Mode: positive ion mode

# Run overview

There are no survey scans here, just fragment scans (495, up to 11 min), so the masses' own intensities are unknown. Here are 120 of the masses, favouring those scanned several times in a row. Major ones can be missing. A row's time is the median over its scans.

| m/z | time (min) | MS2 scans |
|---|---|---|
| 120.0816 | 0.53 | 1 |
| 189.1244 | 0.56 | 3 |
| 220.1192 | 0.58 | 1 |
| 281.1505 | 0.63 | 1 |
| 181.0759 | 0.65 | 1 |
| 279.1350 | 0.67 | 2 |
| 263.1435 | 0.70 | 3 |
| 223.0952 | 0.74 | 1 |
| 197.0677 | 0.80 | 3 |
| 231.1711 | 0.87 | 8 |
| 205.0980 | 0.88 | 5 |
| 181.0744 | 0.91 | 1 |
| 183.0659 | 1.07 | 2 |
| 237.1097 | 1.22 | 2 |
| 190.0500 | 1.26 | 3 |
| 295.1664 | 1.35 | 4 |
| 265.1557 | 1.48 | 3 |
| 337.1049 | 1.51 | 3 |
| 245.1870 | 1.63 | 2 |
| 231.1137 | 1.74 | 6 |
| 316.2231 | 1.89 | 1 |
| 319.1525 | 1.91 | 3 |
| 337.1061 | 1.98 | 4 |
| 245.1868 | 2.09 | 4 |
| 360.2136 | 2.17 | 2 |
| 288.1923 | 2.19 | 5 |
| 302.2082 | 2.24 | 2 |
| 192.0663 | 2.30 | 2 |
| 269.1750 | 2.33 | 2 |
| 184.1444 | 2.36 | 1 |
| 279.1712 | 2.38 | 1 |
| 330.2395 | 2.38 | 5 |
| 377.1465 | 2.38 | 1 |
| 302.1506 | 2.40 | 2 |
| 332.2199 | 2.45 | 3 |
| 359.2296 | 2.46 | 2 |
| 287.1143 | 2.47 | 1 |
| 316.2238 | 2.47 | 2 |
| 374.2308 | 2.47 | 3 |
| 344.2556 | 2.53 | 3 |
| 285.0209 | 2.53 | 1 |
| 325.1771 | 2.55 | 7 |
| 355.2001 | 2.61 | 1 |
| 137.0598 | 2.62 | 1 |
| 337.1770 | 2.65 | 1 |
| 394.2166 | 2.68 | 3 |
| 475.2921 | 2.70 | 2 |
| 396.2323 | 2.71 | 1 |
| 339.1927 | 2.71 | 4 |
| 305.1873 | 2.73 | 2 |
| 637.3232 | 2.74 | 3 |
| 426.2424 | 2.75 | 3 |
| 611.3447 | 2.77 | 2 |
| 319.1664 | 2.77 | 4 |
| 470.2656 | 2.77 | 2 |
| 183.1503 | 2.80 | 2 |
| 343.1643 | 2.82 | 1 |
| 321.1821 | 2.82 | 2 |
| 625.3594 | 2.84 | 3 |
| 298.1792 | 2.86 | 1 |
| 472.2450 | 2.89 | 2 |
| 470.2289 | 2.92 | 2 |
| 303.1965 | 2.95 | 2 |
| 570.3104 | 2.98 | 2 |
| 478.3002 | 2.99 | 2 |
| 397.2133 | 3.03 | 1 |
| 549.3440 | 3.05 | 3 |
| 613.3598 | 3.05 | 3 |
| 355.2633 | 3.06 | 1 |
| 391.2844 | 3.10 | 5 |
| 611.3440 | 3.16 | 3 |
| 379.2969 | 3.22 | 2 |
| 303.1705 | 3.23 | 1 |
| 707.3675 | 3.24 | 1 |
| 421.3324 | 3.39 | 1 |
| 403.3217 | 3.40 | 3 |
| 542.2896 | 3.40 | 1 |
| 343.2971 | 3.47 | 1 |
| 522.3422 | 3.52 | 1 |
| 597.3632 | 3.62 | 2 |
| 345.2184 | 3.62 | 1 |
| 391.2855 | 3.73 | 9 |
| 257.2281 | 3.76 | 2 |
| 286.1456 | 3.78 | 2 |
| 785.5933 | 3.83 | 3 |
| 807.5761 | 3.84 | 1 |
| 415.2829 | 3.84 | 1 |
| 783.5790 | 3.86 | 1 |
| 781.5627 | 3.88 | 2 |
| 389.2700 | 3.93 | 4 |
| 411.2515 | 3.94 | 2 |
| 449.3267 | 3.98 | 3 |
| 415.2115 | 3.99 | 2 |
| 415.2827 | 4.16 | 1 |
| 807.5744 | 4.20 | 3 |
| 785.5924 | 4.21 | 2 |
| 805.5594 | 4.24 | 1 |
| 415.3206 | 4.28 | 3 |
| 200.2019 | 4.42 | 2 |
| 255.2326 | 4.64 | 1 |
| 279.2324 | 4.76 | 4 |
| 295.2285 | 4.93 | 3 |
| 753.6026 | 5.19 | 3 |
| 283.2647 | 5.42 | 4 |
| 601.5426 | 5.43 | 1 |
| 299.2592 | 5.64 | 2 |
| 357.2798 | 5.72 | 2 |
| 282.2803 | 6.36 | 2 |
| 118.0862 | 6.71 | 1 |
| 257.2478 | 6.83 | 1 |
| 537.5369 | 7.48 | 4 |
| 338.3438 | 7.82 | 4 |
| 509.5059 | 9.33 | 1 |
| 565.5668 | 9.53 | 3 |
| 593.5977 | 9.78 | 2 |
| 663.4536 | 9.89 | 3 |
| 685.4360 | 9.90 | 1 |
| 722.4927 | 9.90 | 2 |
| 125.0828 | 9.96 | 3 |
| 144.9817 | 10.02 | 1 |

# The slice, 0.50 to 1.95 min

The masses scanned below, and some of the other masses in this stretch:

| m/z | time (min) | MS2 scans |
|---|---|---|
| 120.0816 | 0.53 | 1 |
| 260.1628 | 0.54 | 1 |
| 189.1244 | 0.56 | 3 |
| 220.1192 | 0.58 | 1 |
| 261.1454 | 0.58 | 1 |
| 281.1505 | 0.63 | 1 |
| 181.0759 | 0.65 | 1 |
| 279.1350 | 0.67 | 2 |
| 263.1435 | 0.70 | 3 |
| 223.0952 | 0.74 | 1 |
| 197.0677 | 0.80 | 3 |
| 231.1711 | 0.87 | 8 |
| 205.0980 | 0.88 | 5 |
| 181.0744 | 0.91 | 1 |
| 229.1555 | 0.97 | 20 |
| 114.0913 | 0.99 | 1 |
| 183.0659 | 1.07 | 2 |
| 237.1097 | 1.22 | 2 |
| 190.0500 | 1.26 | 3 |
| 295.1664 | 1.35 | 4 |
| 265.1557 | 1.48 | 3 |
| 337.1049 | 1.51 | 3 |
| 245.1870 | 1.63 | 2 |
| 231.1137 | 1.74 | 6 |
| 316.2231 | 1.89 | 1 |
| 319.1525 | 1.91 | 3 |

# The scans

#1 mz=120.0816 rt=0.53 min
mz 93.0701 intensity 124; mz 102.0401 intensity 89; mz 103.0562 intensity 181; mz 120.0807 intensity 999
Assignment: Ion formula C8H10N+; adduct and structure open. A better scan would help confirm this.

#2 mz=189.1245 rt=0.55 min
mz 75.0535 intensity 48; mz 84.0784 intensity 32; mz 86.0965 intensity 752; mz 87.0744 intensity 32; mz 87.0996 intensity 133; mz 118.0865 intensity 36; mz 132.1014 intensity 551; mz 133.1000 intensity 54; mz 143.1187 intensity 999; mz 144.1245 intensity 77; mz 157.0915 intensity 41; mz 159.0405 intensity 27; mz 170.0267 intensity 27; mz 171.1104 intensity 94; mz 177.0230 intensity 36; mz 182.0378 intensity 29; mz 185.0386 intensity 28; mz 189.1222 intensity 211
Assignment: C8H17N2O3+; most likely C8H16N2O3 as [M+H]+. No structure assigned. Likely class: Carboxylic acids and derivatives.
Annotated peaks: 189.1222 C8H17N2O3+ precursor; 143.1187 C7H15N2O+; 132.1014 C6H14NO2+; 86.0965 C5H12N+
Structure candidates for C8H16N2O3 [M+H]+, most likely first: Gly-Ile, CCC(C)C(NC(=O)CN)C(=O)O (17%); not listed (83%)

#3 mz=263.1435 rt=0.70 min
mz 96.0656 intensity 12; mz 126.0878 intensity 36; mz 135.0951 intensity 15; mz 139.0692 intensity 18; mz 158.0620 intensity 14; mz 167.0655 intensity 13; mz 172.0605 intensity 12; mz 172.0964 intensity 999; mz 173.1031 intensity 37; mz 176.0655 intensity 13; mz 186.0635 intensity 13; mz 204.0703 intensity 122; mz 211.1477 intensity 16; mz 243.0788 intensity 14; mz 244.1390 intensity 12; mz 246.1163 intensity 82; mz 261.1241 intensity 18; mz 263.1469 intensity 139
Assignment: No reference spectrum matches. Candidate ion formulas, none certain: C11H23N2O3S+, score 0.17. Neutral losses: C3H9N to 204.0703.

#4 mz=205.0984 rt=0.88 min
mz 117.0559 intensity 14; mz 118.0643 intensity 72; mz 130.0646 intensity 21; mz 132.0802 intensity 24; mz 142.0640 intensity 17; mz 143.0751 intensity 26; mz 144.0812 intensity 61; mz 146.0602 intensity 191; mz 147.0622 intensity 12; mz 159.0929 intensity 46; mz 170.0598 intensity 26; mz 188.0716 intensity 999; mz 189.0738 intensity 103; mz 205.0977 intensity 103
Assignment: [M+H]+, C11H12N2O2, NC(Cc1c[nH]c2ccccc12)C(=O)O, Tryptophan [level 2] Alternative with the same formula: O=C(O)CNCc1c[nH]c2ccccc12. Class: Organoheterocyclic compounds > Indoles and derivatives.
Annotated peaks: 205.0977 C11H13N2O2+ precursor; 188.0716 C11H10NO2+; 170.0598 C11H8NO+; 146.0602 C9H8NO+; 144.0812 C10H10N+; 132.0802 C9H10N+; 118.0643 C8H8N+

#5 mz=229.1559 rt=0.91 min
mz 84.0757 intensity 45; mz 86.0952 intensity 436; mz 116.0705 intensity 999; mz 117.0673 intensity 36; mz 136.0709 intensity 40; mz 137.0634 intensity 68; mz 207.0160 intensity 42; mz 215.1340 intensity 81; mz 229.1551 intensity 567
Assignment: C11H21N2O3+; most likely C11H20N2O3 as [M+H]+. No structure assigned. Likely class: Carboxylic acids and derivatives.
Annotated peaks: 229.1551 C11H21N2O3+ precursor; 116.0705 C5H10NO2+; 86.0952 C5H12N+
Structure candidates for C11H20N2O3 [M+H]+, most likely first: Leucylproline, CC(C)CC(N)C(=O)N1CCCC1C(=O)O (13%); H-Ile-Pro-OH, CCC(C)C(N)C(=O)N1CCCC1C(=O)O (11%); not listed (76%)

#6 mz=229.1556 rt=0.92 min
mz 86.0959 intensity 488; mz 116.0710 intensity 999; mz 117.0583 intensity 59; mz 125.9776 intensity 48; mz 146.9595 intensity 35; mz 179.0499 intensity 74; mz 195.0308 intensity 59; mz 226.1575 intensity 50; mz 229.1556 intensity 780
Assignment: C11H21N2O3+; most likely C11H20N2O3 as [M+H]+. No structure assigned. Likely class: Carboxylic acids and derivatives.
Annotated peaks: 229.1556 C11H21N2O3+ precursor; 116.0710 C5H10NO2+; 86.0959 C5H12N+
Structure candidates for C11H20N2O3 [M+H]+, most likely first: Leucylproline, CC(C)CC(N)C(=O)N1CCCC1C(=O)O (35%); H-Ile-Pro-OH, CCC(C)C(N)C(=O)N1CCCC1C(=O)O (15%); not listed (50%)

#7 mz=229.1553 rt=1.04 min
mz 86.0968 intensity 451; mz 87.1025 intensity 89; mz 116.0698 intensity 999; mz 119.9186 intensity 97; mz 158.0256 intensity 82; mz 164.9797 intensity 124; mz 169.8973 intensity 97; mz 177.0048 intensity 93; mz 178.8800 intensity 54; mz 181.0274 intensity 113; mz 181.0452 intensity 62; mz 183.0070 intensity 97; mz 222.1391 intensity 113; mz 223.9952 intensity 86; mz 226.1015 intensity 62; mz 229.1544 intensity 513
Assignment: C11H21N2O3+; most likely C11H20N2O3 as [M+H]+. No structure assigned. Likely class: Carboxylic acids and derivatives.
Annotated peaks: 229.1544 C11H21N2O3+ precursor; 116.0698 C5H10NO2+; 86.0968 C5H12N+
Structure candidates for C11H20N2O3 [M+H]+, most likely first: H-Ile-Pro-OH, CCC(C)C(N)C(=O)N1CCCC1C(=O)O (18%); Leucylproline, CC(C)CC(N)C(=O)N1CCCC1C(=O)O (8%); not listed (74%)

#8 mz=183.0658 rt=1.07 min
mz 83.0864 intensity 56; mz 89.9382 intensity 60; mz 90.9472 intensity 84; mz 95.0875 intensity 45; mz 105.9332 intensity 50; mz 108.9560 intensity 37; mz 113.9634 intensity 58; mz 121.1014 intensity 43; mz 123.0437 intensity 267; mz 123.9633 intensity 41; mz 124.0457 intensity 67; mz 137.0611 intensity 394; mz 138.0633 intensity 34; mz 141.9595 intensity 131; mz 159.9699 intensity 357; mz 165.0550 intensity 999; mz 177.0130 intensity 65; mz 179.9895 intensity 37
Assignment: C9H11O4+; most likely C9H10O4 as [M+H]+. No structure assigned. A better scan would help confirm this.
Annotated peaks: 165.0550 C9H9O3+; 123.0437 C7H7O2+; 83.0864 C6H11+

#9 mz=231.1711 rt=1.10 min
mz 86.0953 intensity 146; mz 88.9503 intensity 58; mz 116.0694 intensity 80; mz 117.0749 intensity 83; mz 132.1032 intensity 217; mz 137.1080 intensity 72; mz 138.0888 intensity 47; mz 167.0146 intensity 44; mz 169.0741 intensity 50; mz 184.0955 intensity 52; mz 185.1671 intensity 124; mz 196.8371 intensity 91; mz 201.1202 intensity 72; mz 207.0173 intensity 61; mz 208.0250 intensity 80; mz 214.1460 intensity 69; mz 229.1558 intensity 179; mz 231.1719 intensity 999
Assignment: Best ion formula, uncertain: C11H23N2O3+.

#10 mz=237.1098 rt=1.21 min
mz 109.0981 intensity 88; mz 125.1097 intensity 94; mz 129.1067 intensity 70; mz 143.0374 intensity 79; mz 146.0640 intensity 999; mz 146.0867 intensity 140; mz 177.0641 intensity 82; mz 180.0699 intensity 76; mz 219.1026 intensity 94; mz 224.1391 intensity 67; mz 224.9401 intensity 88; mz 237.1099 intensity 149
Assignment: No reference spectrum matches. Candidate ion formulas, none certain: C9H21N2OS2+, score 0.11.

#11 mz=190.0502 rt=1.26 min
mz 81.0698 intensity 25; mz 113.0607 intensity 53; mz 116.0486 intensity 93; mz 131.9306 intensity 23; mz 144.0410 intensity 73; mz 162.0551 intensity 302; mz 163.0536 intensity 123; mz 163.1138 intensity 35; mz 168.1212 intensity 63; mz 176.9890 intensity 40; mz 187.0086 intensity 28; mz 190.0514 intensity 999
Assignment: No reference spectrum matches. Formula: undetermined. Neutral losses: CO to 162.0551, C2H2O3 to 116.0486. Fragments with one fitting formula: 116.0486 C8H6N+.

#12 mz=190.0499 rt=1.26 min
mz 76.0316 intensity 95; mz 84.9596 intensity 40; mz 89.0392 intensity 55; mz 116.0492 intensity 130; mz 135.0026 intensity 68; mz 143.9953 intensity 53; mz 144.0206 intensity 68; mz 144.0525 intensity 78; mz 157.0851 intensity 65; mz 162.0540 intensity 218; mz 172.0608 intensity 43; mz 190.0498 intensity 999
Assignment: Tentatively Kynurenic acid, O=C(O)c1cc(=O)c2ccccc2[nH]1 (C10H7NO3, [M+H]+).
Annotated peaks: 190.0498 C10H8NO3+ precursor; 162.0540 C9H8NO2+; 116.0492 C8H6N+; 89.0392 C7H5+; 76.0316 C6H4+•
Structure candidates for C10H7NO3 [M+H]+, most likely first: Kynurenic acid, O=C(O)c1cc(=O)c2ccccc2[nH]1 (55%); 8-hydroxy-2-quinolinecarboxylic acid, O=C(O)c1ccc2cccc(O)c2n1 (6%); not listed (39%)

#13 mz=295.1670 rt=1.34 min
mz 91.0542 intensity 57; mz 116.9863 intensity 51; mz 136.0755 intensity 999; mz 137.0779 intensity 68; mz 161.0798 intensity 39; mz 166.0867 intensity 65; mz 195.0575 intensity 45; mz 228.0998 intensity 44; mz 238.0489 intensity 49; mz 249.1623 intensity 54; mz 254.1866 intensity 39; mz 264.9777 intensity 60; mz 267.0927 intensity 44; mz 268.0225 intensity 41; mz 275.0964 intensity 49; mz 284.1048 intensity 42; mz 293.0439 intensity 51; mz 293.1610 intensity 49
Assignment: Tentatively H-Tyr-Leu-OH, CC(C)CC(NC(=O)C(N)Cc1ccc(O)cc1)C(=O)O or a related isomer (C15H22N2O4, [M+H]+). Likely class: Carboxylic acids and derivatives.
Annotated peaks: 166.0867 C9H12NO2+; 136.0755 C8H10NO+; 91.0542 C7H7+
Structure candidates for C15H22N2O4 [M+H]+, most likely first: H-Tyr-Ile-OH, CCC(C)C(NC(=O)C(N)Cc1ccc(O)cc1)C(=O)O (4%); H-Tyr-Leu-OH, CC(C)CC(NC(=O)C(N)Cc1ccc(O)cc1)C(=O)O (4%); CCCCC(NC(=O)C(N)Cc1ccc(O)cc1)C(=O)O (3%); not listed (89%)

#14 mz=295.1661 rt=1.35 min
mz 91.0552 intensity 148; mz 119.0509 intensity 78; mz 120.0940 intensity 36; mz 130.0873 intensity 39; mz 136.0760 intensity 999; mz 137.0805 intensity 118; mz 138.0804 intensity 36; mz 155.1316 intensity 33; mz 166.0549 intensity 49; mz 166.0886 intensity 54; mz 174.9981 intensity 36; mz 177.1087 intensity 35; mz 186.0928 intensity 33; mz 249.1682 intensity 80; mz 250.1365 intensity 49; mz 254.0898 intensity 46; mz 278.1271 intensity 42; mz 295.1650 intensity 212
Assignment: Tentatively H-Tyr-Leu-OH, CC(C)CC(NC(=O)C(N)Cc1ccc(O)cc1)C(=O)O or a related isomer (C15H22N2O4, [M+H]+). Likely class: Carboxylic acids and derivatives. A better scan would help confirm this.
Annotated peaks: 295.1650 C15H23N2O4+ precursor; 136.0760 C8H10NO+; 91.0552 C7H7+
Structure candidates for C15H22N2O4 [M+H]+, most likely first: H-Tyr-Leu-OH, CC(C)CC(NC(=O)C(N)Cc1ccc(O)cc1)C(=O)O (13%); H-Tyr-Ile-OH, CCC(C)C(NC(=O)C(N)Cc1ccc(O)cc1)C(=O)O (4%); not listed (83%)

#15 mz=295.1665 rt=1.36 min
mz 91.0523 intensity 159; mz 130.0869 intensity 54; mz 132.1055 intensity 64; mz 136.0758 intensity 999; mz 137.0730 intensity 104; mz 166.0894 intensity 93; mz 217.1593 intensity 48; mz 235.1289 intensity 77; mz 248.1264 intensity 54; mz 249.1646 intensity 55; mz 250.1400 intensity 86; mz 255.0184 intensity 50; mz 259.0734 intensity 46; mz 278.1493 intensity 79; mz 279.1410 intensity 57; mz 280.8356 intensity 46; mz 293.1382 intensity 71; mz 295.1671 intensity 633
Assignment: Tentatively H-Tyr-Leu-OH, CC(C)CC(NC(=O)C(N)Cc1ccc(O)cc1)C(=O)O or a related isomer (C15H22N2O4, [M+H]+). Likely class: Carboxylic acids and derivatives.
Annotated peaks: 295.1671 C15H23N2O4+ precursor; 248.1264 C14H18NO3+; 136.0758 C8H10NO+; 130.0869 C6H12NO2+
Structure candidates for C15H22N2O4 [M+H]+, most likely first: H-Tyr-Leu-OH, CC(C)CC(NC(=O)C(N)Cc1ccc(O)cc1)C(=O)O (16%); H-Tyr-Ile-OH, CCC(C)C(NC(=O)C(N)Cc1ccc(O)cc1)C(=O)O (5%); not listed (79%)

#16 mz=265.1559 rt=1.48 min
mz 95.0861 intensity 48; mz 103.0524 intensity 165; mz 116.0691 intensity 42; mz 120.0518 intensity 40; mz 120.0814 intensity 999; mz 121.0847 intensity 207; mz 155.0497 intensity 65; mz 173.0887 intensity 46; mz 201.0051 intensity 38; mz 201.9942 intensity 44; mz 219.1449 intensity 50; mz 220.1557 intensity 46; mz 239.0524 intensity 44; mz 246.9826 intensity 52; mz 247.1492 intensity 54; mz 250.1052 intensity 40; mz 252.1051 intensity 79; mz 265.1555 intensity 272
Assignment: C14H21N2O3+; most likely C14H20N2O3 as [M+H]+. No structure assigned. Likely class: Carboxylic acids and derivatives. A better scan would help confirm this.
Annotated peaks: 265.1555 C14H21N2O3+ precursor; 155.0497 C11H7O+; 120.0814 C8H10N+; 95.0861 C7H11+

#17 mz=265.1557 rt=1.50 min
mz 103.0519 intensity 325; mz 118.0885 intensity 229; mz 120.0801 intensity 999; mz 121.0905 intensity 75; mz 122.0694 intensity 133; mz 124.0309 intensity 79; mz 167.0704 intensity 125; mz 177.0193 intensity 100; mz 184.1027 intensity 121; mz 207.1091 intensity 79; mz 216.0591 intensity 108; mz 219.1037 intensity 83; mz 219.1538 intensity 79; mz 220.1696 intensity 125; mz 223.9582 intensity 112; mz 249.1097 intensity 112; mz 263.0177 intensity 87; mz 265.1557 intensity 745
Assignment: C14H21N2O3+; most likely C14H20N2O3 as [M+H]+. No structure assigned. Likely class: Carboxylic acids and derivatives.
Annotated peaks: 265.1557 C14H21N2O3+ precursor; 167.0704 C9H11O3+; 120.0801 C8H10N+

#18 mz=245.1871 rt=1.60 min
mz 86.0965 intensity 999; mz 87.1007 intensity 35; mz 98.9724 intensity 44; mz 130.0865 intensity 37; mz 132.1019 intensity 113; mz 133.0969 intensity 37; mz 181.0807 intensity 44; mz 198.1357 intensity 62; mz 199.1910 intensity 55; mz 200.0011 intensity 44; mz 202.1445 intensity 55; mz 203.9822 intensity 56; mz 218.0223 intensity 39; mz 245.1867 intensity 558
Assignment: C12H25N2O3+; most likely C12H24N2O3 as [M+H]+. No structure assigned. Likely class: Carboxylic acids and derivatives.
Annotated peaks: 245.1867 C12H25N2O3+ precursor; 202.1445 C10H20NO3+; 132.1019 C6H14NO2+; 86.0965 C5H12N+

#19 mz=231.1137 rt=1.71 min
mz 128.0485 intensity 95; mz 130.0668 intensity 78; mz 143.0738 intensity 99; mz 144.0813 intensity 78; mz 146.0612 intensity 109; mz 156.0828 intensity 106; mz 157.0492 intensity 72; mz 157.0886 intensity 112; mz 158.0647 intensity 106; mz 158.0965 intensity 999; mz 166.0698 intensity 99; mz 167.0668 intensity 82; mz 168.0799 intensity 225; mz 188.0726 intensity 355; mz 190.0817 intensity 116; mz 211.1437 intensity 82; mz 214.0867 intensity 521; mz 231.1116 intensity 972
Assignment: Tentatively Tetrahydroharman-3-carboxylic acid, CC1NC(C(=O)O)Cc2c1[nH]c1ccccc21 (C13H14N2O2, [M+H]+). Likely class: Harmala alkaloids. A better scan would help confirm this.
Annotated peaks: 231.1116 C13H15N2O2+ precursor; 214.0867 C13H12NO2+; 168.0799 C12H10N+; 158.0965 C11H12N+; 157.0886 C11H11N+•; 144.0813 C10H10N+; 128.0485 C9H6N+
Structure candidates for C13H14N2O2 [M+H]+, most likely first: Tetrahydroharman-3-carboxylic acid, CC1NC(C(=O)O)Cc2c1[nH]c1ccccc21 (70%); not listed (30%)

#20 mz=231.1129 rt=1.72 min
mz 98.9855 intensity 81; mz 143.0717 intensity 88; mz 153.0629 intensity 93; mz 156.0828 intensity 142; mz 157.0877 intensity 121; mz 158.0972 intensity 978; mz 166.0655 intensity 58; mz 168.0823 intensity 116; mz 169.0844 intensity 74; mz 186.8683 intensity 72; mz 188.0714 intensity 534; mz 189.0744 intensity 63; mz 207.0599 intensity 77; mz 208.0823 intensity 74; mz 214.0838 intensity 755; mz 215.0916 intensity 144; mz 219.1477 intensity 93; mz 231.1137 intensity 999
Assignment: Likely Tetrahydroharman-3-carboxylic acid, CC1NC(C(=O)O)Cc2c1[nH]c1ccccc21 (C13H14N2O2, [M+H]+). Likely class: Harmala alkaloids. A better scan would help confirm this.
Annotated peaks: 231.1137 C13H15N2O2+ precursor; 188.0714 C11H10NO2+; 166.0655 C12H8N+; 158.0972 C11H12N+; 157.0877 C11H11N+•
Structure candidates for C13H14N2O2 [M+H]+, most likely first: Tetrahydroharman-3-carboxylic acid, CC1NC(C(=O)O)Cc2c1[nH]c1ccccc21 (77%); not listed (23%)

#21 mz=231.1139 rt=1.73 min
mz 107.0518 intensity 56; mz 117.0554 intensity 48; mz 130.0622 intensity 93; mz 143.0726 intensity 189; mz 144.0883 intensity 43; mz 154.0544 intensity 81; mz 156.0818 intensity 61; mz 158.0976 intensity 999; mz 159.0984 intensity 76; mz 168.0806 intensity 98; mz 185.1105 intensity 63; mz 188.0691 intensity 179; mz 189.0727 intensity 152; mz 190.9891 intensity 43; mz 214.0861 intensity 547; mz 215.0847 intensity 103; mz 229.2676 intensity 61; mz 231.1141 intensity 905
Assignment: Ion formula C13H15N2O2+; adduct and structure open. A better scan would help confirm this.

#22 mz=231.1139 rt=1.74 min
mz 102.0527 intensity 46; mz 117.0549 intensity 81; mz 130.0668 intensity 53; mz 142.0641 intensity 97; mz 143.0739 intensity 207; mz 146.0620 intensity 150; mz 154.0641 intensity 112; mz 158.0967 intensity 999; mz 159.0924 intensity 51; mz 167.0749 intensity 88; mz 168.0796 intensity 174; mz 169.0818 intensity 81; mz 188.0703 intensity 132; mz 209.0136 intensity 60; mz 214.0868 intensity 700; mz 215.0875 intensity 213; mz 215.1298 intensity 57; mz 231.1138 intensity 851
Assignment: Tentative: Tetrahydroharman-3-carboxylic acid (C13H14N2O2, [M+H]+), CC1NC(C(=O)O)Cc2c1[nH]c1ccccc21, or a close isomer. Belongs to Harmala alkaloids.
Annotated peaks: 231.1138 C13H15N2O2+ precursor; 214.0868 C13H12NO2+; 188.0703 C11H10NO2+; 168.0796 C12H10N+; 158.0967 C11H12N+; 154.0641 C11H8N+; 143.0739 C10H9N+•

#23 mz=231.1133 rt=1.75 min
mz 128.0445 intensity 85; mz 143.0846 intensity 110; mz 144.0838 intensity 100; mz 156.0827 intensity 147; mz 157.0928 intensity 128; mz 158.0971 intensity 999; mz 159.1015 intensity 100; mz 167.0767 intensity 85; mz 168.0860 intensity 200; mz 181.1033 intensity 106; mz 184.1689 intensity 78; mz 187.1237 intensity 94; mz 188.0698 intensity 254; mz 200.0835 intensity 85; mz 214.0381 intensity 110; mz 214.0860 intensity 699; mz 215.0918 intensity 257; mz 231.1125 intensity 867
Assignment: C13H15N2O2+; most likely C13H14N2O2 as [M+H]+. No structure assigned.
Annotated peaks: 231.1125 C13H15N2O2+ precursor; 214.0860 C13H12NO2+; 188.0698 C11H10NO2+; 187.1237 C12H15N2+; 158.0971 C11H12N+; 143.0846 C11H11+
Structure candidates for C13H14N2O2 [M+H]+, most likely first: Tetrahydroharman-3-carboxylic acid, CC1NC(C(=O)O)Cc2c1[nH]c1ccccc21 (31%); not listed (69%)

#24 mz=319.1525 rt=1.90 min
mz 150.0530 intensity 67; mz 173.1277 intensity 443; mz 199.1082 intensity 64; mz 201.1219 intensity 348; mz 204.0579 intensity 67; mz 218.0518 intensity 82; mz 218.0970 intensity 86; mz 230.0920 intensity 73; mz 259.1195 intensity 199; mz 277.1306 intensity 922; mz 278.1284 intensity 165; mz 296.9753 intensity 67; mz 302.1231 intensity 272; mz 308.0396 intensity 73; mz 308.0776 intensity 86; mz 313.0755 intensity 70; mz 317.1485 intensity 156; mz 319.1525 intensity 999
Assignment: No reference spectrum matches. Formula: undetermined.

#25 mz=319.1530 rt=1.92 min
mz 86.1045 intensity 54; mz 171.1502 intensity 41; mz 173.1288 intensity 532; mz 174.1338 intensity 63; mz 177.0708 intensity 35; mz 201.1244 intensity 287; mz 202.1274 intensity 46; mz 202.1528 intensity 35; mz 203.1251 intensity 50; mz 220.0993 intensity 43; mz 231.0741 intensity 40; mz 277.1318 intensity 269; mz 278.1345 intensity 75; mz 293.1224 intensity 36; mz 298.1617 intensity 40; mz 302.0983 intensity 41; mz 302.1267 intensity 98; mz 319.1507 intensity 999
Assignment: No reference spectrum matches. Candidate ion formulas, none certain: C17H20N4NaO+, score 0.11. Neutral losses: NH3 to 302.1267. Fragments with one fitting formula: 171.1502 C9H19N2O+.

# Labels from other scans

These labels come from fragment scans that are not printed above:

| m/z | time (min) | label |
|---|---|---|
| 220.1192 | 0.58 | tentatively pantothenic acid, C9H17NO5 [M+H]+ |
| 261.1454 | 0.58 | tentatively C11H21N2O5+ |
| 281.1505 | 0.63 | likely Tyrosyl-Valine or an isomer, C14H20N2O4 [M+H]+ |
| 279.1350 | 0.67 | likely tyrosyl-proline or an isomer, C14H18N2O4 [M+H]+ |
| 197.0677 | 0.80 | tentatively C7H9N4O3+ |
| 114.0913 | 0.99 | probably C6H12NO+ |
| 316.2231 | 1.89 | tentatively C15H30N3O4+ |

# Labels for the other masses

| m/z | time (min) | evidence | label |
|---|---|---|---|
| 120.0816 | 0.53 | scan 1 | probably C8H10N+ |
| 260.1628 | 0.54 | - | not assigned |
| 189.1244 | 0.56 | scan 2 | probably C8H16N2O3 [M+H]+ |
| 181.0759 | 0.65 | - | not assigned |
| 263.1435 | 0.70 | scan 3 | not assigned |
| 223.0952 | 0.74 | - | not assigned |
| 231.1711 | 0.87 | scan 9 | tentatively C11H23N2O3+ |
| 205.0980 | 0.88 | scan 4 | putatively Tryptophan or an isomer, C11H12N2O2 [M+H]+ |
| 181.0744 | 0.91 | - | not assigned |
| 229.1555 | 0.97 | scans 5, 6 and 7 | probably C11H20N2O3 [M+H]+ |
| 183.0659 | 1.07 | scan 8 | probably C9H10O4 [M+H]+ |
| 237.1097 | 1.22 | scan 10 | not assigned |
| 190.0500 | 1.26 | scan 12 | tentatively Kynurenic acid, C10H7NO3 [M+H]+ |
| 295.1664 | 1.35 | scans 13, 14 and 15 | tentatively H-Tyr-Leu-OH or an isomer, C15H22N2O4 [M+H]+ |
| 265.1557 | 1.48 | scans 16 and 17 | probably C14H20N2O3 [M+H]+ |
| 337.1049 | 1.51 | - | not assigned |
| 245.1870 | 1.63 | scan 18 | probably C12H24N2O3 [M+H]+ |
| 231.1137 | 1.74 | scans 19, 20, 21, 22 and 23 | likely Tetrahydroharman-3-carboxylic acid, C13H14N2O2 [M+H]+ |
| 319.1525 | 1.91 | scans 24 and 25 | not assigned |